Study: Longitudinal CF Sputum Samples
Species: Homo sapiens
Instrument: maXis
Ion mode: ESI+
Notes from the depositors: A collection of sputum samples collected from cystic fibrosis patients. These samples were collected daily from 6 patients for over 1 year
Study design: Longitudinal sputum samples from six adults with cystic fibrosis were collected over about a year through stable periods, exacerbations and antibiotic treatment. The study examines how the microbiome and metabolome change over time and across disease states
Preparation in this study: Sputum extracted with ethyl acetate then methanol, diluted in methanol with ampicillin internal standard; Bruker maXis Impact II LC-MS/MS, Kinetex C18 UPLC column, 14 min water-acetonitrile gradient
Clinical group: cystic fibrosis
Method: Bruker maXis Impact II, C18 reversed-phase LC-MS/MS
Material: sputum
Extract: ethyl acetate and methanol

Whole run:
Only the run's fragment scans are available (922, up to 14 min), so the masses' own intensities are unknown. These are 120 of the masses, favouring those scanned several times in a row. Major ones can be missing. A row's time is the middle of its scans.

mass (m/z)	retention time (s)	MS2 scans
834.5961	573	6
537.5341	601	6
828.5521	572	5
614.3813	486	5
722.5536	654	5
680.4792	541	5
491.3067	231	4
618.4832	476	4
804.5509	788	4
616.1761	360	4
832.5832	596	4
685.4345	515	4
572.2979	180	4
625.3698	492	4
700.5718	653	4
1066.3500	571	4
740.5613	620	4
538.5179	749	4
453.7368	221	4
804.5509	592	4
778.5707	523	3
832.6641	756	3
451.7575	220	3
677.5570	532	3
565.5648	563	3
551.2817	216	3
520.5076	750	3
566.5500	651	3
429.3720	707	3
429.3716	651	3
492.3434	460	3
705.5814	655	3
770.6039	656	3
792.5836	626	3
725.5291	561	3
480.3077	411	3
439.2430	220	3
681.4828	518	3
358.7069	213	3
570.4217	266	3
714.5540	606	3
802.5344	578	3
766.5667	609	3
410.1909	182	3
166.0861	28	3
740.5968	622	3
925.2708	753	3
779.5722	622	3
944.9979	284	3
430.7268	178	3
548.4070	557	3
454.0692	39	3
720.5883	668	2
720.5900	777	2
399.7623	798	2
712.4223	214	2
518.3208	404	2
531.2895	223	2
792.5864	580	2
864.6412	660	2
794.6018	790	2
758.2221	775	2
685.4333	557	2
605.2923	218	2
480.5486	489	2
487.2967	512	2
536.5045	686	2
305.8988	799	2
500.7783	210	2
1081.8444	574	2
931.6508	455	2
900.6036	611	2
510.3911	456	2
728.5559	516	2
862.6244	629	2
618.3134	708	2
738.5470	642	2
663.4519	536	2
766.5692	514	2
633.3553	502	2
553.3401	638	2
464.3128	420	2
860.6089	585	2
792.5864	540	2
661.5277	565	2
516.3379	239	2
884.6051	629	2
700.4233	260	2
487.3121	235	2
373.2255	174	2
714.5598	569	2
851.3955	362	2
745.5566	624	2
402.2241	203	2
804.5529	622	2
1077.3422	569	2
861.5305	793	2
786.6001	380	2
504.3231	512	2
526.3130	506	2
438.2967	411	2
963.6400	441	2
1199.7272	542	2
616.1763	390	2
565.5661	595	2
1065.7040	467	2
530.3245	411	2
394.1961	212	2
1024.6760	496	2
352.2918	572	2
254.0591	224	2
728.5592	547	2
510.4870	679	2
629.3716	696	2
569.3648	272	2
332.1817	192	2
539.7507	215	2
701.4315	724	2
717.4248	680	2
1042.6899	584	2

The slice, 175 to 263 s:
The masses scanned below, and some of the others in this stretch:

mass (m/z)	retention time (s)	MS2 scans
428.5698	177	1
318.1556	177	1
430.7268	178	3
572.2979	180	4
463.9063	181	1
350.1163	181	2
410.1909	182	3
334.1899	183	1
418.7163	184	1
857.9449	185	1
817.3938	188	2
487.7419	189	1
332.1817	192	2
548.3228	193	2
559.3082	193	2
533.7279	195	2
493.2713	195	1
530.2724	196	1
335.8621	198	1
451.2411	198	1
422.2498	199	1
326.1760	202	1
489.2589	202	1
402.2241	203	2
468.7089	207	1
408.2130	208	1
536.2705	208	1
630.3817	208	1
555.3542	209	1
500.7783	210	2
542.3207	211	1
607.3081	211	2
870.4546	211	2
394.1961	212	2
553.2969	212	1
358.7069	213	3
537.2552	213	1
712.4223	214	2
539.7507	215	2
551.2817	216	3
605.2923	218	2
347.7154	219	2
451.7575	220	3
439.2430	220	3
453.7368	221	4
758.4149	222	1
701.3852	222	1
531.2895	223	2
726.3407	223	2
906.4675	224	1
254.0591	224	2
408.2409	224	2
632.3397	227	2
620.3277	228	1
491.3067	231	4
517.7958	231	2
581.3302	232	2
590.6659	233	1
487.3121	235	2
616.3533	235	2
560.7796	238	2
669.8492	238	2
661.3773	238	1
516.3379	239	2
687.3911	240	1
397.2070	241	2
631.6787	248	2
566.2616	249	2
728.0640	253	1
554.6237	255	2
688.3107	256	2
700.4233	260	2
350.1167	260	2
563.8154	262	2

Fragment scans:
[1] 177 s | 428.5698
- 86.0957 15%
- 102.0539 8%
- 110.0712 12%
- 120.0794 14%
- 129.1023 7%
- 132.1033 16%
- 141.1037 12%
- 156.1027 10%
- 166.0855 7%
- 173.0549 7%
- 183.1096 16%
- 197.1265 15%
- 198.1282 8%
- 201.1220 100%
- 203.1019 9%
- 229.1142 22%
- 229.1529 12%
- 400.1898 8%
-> By mass alone: 156.1027 C8H14NO2+, 102.0539 C4H8NO2+, 86.0957 C5H12N+.

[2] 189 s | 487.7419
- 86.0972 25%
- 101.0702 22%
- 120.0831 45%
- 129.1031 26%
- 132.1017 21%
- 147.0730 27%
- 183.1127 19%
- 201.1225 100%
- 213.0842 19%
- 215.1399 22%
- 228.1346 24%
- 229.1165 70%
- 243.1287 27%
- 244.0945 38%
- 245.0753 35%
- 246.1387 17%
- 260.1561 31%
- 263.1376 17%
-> By mass alone: 129.1031 C6H13N2O+, 101.0702 C4H9N2O+, 86.0972 C5H12N+.

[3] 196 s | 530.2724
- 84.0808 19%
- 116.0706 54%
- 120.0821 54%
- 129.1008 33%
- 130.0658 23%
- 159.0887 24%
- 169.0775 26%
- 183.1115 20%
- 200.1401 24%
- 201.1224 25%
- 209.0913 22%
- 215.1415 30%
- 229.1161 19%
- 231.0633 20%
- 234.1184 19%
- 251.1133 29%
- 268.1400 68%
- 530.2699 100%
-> By mass alone: 130.0658 C9H8N+, 116.0706 C5H10NO2+, 84.0808 C5H10N+.

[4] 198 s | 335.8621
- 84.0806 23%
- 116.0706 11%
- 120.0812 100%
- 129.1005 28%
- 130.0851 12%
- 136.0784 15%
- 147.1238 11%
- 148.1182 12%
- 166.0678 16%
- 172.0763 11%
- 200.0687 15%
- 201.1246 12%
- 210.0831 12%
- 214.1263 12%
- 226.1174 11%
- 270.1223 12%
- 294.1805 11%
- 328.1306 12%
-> By mass alone: 120.0812 C8H10N+, 116.0706 C5H10NO2+, 84.0806 C5H10N+.

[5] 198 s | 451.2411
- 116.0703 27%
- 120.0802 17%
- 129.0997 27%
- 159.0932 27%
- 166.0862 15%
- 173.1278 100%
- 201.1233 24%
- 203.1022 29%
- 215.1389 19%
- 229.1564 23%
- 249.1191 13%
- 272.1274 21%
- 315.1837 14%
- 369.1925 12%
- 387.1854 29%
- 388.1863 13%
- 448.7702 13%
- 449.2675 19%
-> By mass alone: 116.0703 C5H10NO2+.

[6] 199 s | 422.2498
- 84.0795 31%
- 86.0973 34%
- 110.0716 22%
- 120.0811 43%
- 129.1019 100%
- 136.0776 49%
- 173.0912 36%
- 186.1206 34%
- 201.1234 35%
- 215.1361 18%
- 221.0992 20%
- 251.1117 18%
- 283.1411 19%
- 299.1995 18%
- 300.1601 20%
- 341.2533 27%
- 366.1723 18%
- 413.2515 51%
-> By mass alone: 120.0811 C8H10N+, 86.0973 C5H12N+, 84.0795 C5H10N+.

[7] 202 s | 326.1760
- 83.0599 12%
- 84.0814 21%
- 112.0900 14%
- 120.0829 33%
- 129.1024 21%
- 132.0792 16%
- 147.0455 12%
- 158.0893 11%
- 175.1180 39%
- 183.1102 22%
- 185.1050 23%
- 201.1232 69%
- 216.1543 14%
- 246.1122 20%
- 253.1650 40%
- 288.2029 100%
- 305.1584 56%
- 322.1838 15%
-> By mass alone: 84.0814 C5H10N+.

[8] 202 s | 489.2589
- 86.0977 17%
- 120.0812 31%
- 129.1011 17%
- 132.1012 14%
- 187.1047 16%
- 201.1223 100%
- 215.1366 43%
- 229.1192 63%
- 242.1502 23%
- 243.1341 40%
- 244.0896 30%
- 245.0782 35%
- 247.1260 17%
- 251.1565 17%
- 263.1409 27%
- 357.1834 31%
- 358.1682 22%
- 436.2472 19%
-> By mass alone: 120.0812 C8H10N+. Ranked ion formulas (unconfirmed): C26H37N2O7+ 0.14.

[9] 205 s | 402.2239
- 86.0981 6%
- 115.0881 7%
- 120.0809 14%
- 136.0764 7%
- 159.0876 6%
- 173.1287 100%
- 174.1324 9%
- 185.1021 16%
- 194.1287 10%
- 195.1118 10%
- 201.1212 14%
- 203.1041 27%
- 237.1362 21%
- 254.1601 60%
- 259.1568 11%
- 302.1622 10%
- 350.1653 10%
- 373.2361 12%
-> By mass alone: 136.0764 C8H10NO+, 120.0809 C8H10N+.

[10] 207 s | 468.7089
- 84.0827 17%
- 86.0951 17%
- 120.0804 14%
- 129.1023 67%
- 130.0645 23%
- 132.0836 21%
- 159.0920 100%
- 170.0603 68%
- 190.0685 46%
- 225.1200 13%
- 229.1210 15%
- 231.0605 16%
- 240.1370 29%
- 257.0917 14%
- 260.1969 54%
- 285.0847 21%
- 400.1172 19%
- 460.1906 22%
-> By mass alone: 120.0804 C8H10N+, 86.0951 C5H12N+.

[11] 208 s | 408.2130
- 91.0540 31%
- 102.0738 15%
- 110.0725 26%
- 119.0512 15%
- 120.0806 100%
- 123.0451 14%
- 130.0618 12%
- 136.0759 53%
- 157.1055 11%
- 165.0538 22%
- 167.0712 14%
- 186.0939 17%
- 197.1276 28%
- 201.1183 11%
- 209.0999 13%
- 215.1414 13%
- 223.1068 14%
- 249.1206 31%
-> By mass alone: 120.0806 C8H10N+, 91.0540 C7H7+.

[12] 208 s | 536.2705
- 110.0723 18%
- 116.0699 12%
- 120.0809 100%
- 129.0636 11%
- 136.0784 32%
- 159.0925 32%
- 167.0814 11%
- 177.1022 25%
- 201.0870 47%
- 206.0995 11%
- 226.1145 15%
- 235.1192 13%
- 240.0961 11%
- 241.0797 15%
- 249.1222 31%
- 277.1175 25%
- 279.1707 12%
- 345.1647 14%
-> Tentative composition C25H38N5O8+. This ion alone may not settle the call.
Fragment ions:
  116.0699 = C5H10NO2+
  120.0809 = C8H10N+
  159.0925 = C10H11N2+
  167.0814 = C8H11N2O2+
  177.1022 = C10H13N2O+
  201.0870 = C8H13N2O4+
  226.1145 = C5H16N5O5+
  240.0961 = C10H14N3O4+
  249.1222 = C13H17N2O3+
  277.1175 = C14H17N2O4+
  279.1707 = C15H23N2O3+
  345.1647 = C15H25N2O7+

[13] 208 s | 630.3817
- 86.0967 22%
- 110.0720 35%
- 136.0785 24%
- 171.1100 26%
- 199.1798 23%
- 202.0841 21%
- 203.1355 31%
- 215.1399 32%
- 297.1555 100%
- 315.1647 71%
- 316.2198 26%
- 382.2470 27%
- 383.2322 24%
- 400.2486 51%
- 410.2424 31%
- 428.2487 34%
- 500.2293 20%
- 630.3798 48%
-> C28H52N7O9+; most likely C28H51N7O9 as [M+H]+. No structure assigned. A better scan would help confirm this.
Fragment ions:
  86.0967 = C5H12N+
  110.0720 = C5H8N3+
  199.1798 = C11H23N2O+
  215.1399 = C10H19N2O3+
  316.2198 = C15H30N3O4+
  382.2470 = C18H32N5O4+
  400.2486 = C13H34N7O7+
  410.2424 = C19H32N5O5+
  500.2293 = C21H34N5O9+
  630.3798 = C28H52N7O9+ precursor

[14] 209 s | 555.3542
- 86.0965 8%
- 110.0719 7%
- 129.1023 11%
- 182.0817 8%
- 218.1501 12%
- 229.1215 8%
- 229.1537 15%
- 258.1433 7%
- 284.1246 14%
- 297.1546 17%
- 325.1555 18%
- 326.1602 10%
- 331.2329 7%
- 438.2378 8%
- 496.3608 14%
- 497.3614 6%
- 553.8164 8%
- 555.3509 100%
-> By mass alone: 86.0965 C5H12N+.

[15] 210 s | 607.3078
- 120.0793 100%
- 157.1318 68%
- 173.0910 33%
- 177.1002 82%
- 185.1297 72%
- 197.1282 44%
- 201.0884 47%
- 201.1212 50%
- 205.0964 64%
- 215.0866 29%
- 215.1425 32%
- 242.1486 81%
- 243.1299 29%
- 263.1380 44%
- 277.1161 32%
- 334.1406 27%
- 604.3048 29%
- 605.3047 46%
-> C28H43N6O9+; most likely C28H42N6O9 as [M+H]+. No structure assigned.
Fragment ions:
  120.0793 = C8H10N+
  173.0910 = C7H13N2O3+
  185.1297 = C9H17N2O2+
  197.1282 = C10H17N2O2+
  205.0964 = C11H13N2O2+
  215.1425 = C15H19O+
  242.1486 = C11H20N3O3+
  243.1299 = C6H19N4O6+
  263.1380 = C14H19N2O3+
  334.1406 = C16H20N3O5+

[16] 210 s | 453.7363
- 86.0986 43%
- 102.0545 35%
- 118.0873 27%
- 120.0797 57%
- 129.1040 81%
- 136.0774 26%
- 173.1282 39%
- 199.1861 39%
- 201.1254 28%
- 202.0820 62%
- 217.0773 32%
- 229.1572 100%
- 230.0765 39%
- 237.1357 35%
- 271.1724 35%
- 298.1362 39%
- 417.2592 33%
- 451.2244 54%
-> By mass alone: 118.0873 C5H12NO2+, 102.0545 C4H8NO2+.

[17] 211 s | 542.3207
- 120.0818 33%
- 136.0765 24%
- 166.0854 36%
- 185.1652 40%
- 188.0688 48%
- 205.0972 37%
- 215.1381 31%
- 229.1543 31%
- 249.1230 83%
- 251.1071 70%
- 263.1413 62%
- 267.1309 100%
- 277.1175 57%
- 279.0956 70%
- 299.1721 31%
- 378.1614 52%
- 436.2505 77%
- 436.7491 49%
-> By mass alone: 136.0765 C8H10NO+.

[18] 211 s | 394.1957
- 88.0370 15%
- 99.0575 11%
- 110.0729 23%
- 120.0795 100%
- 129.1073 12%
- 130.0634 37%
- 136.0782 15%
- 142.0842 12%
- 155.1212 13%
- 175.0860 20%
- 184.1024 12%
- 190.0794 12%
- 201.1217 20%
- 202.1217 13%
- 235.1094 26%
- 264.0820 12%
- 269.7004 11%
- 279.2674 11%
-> Tentative composition C19H28N3O6+. A better scan would help confirm this.
Ranked candidates for C19H27N3O6 [M+H]+:
  9% Asp-Leu-Phe, CC(C)CC(NC(=O)C(N)CC(=O)O)C(=O)NC(Cc1ccccc1)C(=O)O
  7% Asp-Phe-Leu, CC(C)CC(NC(=O)C(Cc1ccccc1)NC(=O)C(N)CC(=O)O)C(=O)O
  5% Asp-Phe-Ile, CCC(C)C(NC(=O)C(Cc1ccccc1)NC(=O)C(N)CC(=O)O)C(=O)O
  5% Leu-Phe-Asp, CC(C)CC(N)C(=O)NC(Cc1ccccc1)C(=O)NC(CC(=O)O)C(=O)O
  4% Asp-Ile-Phe, CCC(C)C(NC(=O)C(N)CC(=O)O)C(=O)NC(Cc1ccccc1)C(=O)O
  70% none of these
Fragment ions:
  120.0795 = C8H10N+
  130.0634 = C9H8N+
  175.0860 = C10H11N2O+
  201.1217 = C9H17N2O3+
  202.1217 = C13H16NO+
  235.1094 = C17H15O+

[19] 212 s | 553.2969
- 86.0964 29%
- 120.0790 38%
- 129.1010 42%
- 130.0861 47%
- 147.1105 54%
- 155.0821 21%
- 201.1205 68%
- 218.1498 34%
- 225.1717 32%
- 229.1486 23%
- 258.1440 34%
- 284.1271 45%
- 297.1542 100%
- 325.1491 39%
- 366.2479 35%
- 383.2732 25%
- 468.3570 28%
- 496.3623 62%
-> By mass alone: 86.0964 C5H12N+.

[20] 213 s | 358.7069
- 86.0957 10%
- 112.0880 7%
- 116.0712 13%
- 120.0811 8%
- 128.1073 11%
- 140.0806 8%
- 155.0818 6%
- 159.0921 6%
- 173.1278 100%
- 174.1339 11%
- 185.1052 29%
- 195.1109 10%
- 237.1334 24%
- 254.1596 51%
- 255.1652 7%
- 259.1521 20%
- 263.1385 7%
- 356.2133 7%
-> By mass alone: 120.0811 C8H10N+, 116.0712 C5H10NO2+, 86.0957 C5H12N+.

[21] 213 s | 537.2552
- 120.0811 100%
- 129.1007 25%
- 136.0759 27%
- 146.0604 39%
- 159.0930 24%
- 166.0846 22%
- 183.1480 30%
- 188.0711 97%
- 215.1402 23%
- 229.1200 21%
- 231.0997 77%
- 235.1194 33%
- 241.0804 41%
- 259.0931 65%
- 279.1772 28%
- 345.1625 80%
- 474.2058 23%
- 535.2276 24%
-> Tentative composition C25H37N4O9+. A better scan would help confirm this.
Fragment ions:
  120.0811 = C8H10N+
  129.1007 = C6H13N2O+
  136.0759 = C8H10NO+
  146.0604 = C9H8NO+
  183.1480 = C10H19N2O+
  188.0711 = C11H10NO2+
  215.1402 = C10H19N2O3+
  235.1194 = C11H15N4O2+
  241.0804 = C10H13N2O5+
  259.0931 = C10H15N2O6+

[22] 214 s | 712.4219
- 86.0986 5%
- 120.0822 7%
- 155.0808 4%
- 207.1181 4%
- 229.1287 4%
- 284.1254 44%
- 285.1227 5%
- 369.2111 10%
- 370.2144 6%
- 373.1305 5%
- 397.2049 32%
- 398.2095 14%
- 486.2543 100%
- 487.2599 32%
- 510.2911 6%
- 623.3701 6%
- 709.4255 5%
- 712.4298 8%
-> C33H58N7O10+; most likely C33H57N7O10 as [M+H]+. No structure assigned.
Fragment ions:
  155.0808 = C7H11N2O2+
  229.1287 = C9H17N4O3+
  285.1227 = C16H17N2O3+
  623.3701 = C30H51N6O8+ loss of C3H7NO2
  712.4298 = C33H58N7O10+ precursor

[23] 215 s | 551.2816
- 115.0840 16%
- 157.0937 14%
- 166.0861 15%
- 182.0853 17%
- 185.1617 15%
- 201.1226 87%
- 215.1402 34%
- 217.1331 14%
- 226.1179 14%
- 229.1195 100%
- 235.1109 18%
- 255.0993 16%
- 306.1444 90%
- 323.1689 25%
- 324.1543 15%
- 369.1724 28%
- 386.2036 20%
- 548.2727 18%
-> Tentative composition C25H39N6O8+.
Fragment ions:
  166.0861 = C9H12NO2+
  201.1226 = C9H17N2O3+
  215.1402 = C10H19N2O3+
  217.1331 = C13H17N2O+
  226.1179 = C10H16N3O3+
  235.1109 = C17H15O+
  306.1444 = C15H20N3O4+
  324.1543 = C15H22N3O5+
  369.1724 = C11H25N6O8+

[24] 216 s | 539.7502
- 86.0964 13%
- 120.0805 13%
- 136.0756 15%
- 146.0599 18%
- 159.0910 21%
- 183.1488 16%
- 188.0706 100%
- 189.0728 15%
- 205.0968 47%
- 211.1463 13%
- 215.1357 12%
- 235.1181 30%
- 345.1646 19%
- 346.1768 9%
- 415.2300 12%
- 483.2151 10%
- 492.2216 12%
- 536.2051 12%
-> By mass alone: 120.0805 C8H10N+, 86.0964 C5H12N+.

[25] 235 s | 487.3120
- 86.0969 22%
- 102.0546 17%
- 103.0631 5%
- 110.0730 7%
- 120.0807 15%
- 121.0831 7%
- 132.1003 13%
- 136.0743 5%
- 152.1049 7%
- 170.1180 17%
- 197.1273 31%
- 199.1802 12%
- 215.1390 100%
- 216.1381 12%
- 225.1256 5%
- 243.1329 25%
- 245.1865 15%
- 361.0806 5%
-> C23H43N4O7+; most likely C23H42N4O7 as [M+H]+. No structure assigned.
Fragment ions:
  86.0969 = C5H12N+
  102.0546 = C4H8NO2+
  120.0807 = C8H10N+
  136.0743 = C8H10NO+
  170.1180 = C9H16NO2+
  197.1273 = C10H17N2O2+
  199.1802 = C11H23N2O+
  215.1390 = C10H19N2O3+
  216.1381 = C14H18NO+
  243.1329 = C11H19N2O4+
  245.1865 = C12H25N2O3+

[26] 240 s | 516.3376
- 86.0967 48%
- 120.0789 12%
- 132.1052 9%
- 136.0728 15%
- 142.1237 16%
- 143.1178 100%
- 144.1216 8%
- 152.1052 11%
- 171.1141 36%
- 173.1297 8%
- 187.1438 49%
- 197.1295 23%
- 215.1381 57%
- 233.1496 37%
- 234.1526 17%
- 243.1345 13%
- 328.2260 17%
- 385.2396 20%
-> C24H46N5O7+; most likely C24H45N5O7 as [M+H]+. No structure assigned. Likely class: Carboxylic acids and derivatives.
Fragment ions:
  86.0967 = C5H12N+
  142.1237 = C8H16NO+
  143.1178 = C7H15N2O+
  187.1438 = C9H19N2O2+
  197.1295 = C10H17N2O2+
  215.1381 = C10H19N2O3+
  233.1496 = C10H21N2O4+
  243.1345 = C11H19N2O4+
  328.2260 = C21H30NO2+

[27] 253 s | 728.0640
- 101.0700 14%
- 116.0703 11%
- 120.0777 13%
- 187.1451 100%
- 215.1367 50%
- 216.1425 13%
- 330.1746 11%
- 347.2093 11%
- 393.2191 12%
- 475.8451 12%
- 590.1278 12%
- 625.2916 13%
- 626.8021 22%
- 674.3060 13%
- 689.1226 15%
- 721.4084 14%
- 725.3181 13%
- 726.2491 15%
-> By mass alone: 116.0703 C5H10NO2+, 101.0700 C4H9N2O+.

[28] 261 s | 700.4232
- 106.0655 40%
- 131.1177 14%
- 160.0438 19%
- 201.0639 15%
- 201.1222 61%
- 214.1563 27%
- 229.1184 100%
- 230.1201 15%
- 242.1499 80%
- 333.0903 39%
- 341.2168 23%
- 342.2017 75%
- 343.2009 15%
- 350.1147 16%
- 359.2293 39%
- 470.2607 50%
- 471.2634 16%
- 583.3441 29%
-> Ion formula C32H58N7O10+; adduct and structure open.
Fragment ions:
  106.0655 = C7H8N+
  131.1177 = C6H15N2O+
  201.1222 = C9H17N2O3+
  242.1499 = C11H20N3O3+
  343.2009 = C20H27N2O3+
  470.2607 = C21H36N5O7+

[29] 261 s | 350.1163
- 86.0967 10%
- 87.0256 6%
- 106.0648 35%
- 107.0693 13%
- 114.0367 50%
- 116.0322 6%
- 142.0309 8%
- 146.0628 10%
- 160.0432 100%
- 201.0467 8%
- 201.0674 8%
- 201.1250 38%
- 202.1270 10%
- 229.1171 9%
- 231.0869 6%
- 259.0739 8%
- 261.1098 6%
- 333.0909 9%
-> Ion formula C16H20N3O4S+; adduct and structure open.
Fragment ions:
  86.0967 = C5H12N+
  87.0256 = C4H7S+
  106.0648 = C7H8N+
  114.0367 = C5H8NS+
  142.0309 = C6H8NOS+
  146.0628 = C6H12NOS+
  160.0432 = C6H10NO2S+
  201.0467 = C11H9N2S+
  201.0674 = C8H13N2O2S+
  229.1171 = C10H17N2O4+
  259.0739 = C10H15N2O4S+ loss of C6H5N
  333.0909 = C16H17N2O4S+ loss of NH3

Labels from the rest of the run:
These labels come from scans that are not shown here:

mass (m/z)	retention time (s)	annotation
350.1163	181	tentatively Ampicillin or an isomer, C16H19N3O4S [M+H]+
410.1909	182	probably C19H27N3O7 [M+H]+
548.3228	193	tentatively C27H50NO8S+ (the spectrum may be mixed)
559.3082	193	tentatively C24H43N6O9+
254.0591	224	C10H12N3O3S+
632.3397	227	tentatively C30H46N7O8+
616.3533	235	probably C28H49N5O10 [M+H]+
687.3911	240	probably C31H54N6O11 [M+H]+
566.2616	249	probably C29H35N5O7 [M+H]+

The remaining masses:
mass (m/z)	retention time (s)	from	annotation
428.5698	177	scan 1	unknown
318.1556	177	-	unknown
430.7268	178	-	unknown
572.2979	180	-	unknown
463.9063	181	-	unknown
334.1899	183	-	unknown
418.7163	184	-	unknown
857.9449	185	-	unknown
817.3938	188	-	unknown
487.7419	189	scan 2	unknown
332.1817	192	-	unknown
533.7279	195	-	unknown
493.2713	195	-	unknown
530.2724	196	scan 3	unknown
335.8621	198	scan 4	unknown
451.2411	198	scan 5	unknown
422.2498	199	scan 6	unknown
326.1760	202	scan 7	unknown
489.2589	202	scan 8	unknown
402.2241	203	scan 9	unknown
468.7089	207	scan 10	unknown
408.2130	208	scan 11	unknown
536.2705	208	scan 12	tentatively C25H38N5O8+
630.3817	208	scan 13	probably C28H51N7O9 [M+H]+
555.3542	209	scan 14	unknown
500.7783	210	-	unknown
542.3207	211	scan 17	unknown
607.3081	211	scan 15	probably C28H42N6O9 [M+H]+
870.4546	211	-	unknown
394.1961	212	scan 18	tentatively C19H28N3O6+
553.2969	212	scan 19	unknown
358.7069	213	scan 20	unknown
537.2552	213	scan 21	tentatively C25H37N4O9+
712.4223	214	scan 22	probably C33H57N7O10 [M+H]+
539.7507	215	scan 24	unknown
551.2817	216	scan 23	tentatively C25H39N6O8+
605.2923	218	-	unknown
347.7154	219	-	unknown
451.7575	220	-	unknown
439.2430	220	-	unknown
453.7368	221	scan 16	unknown
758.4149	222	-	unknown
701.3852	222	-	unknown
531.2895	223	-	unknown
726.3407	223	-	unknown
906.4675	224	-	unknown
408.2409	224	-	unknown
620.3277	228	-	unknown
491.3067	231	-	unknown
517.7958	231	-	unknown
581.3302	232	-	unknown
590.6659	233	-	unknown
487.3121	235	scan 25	probably C23H42N4O7 [M+H]+
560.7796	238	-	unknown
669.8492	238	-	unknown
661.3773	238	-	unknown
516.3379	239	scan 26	probably C24H45N5O7 [M+H]+
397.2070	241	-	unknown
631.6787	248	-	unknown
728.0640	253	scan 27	unknown
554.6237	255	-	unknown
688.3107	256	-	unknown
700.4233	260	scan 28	C32H58N7O10+
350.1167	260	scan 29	C16H20N3O4S+
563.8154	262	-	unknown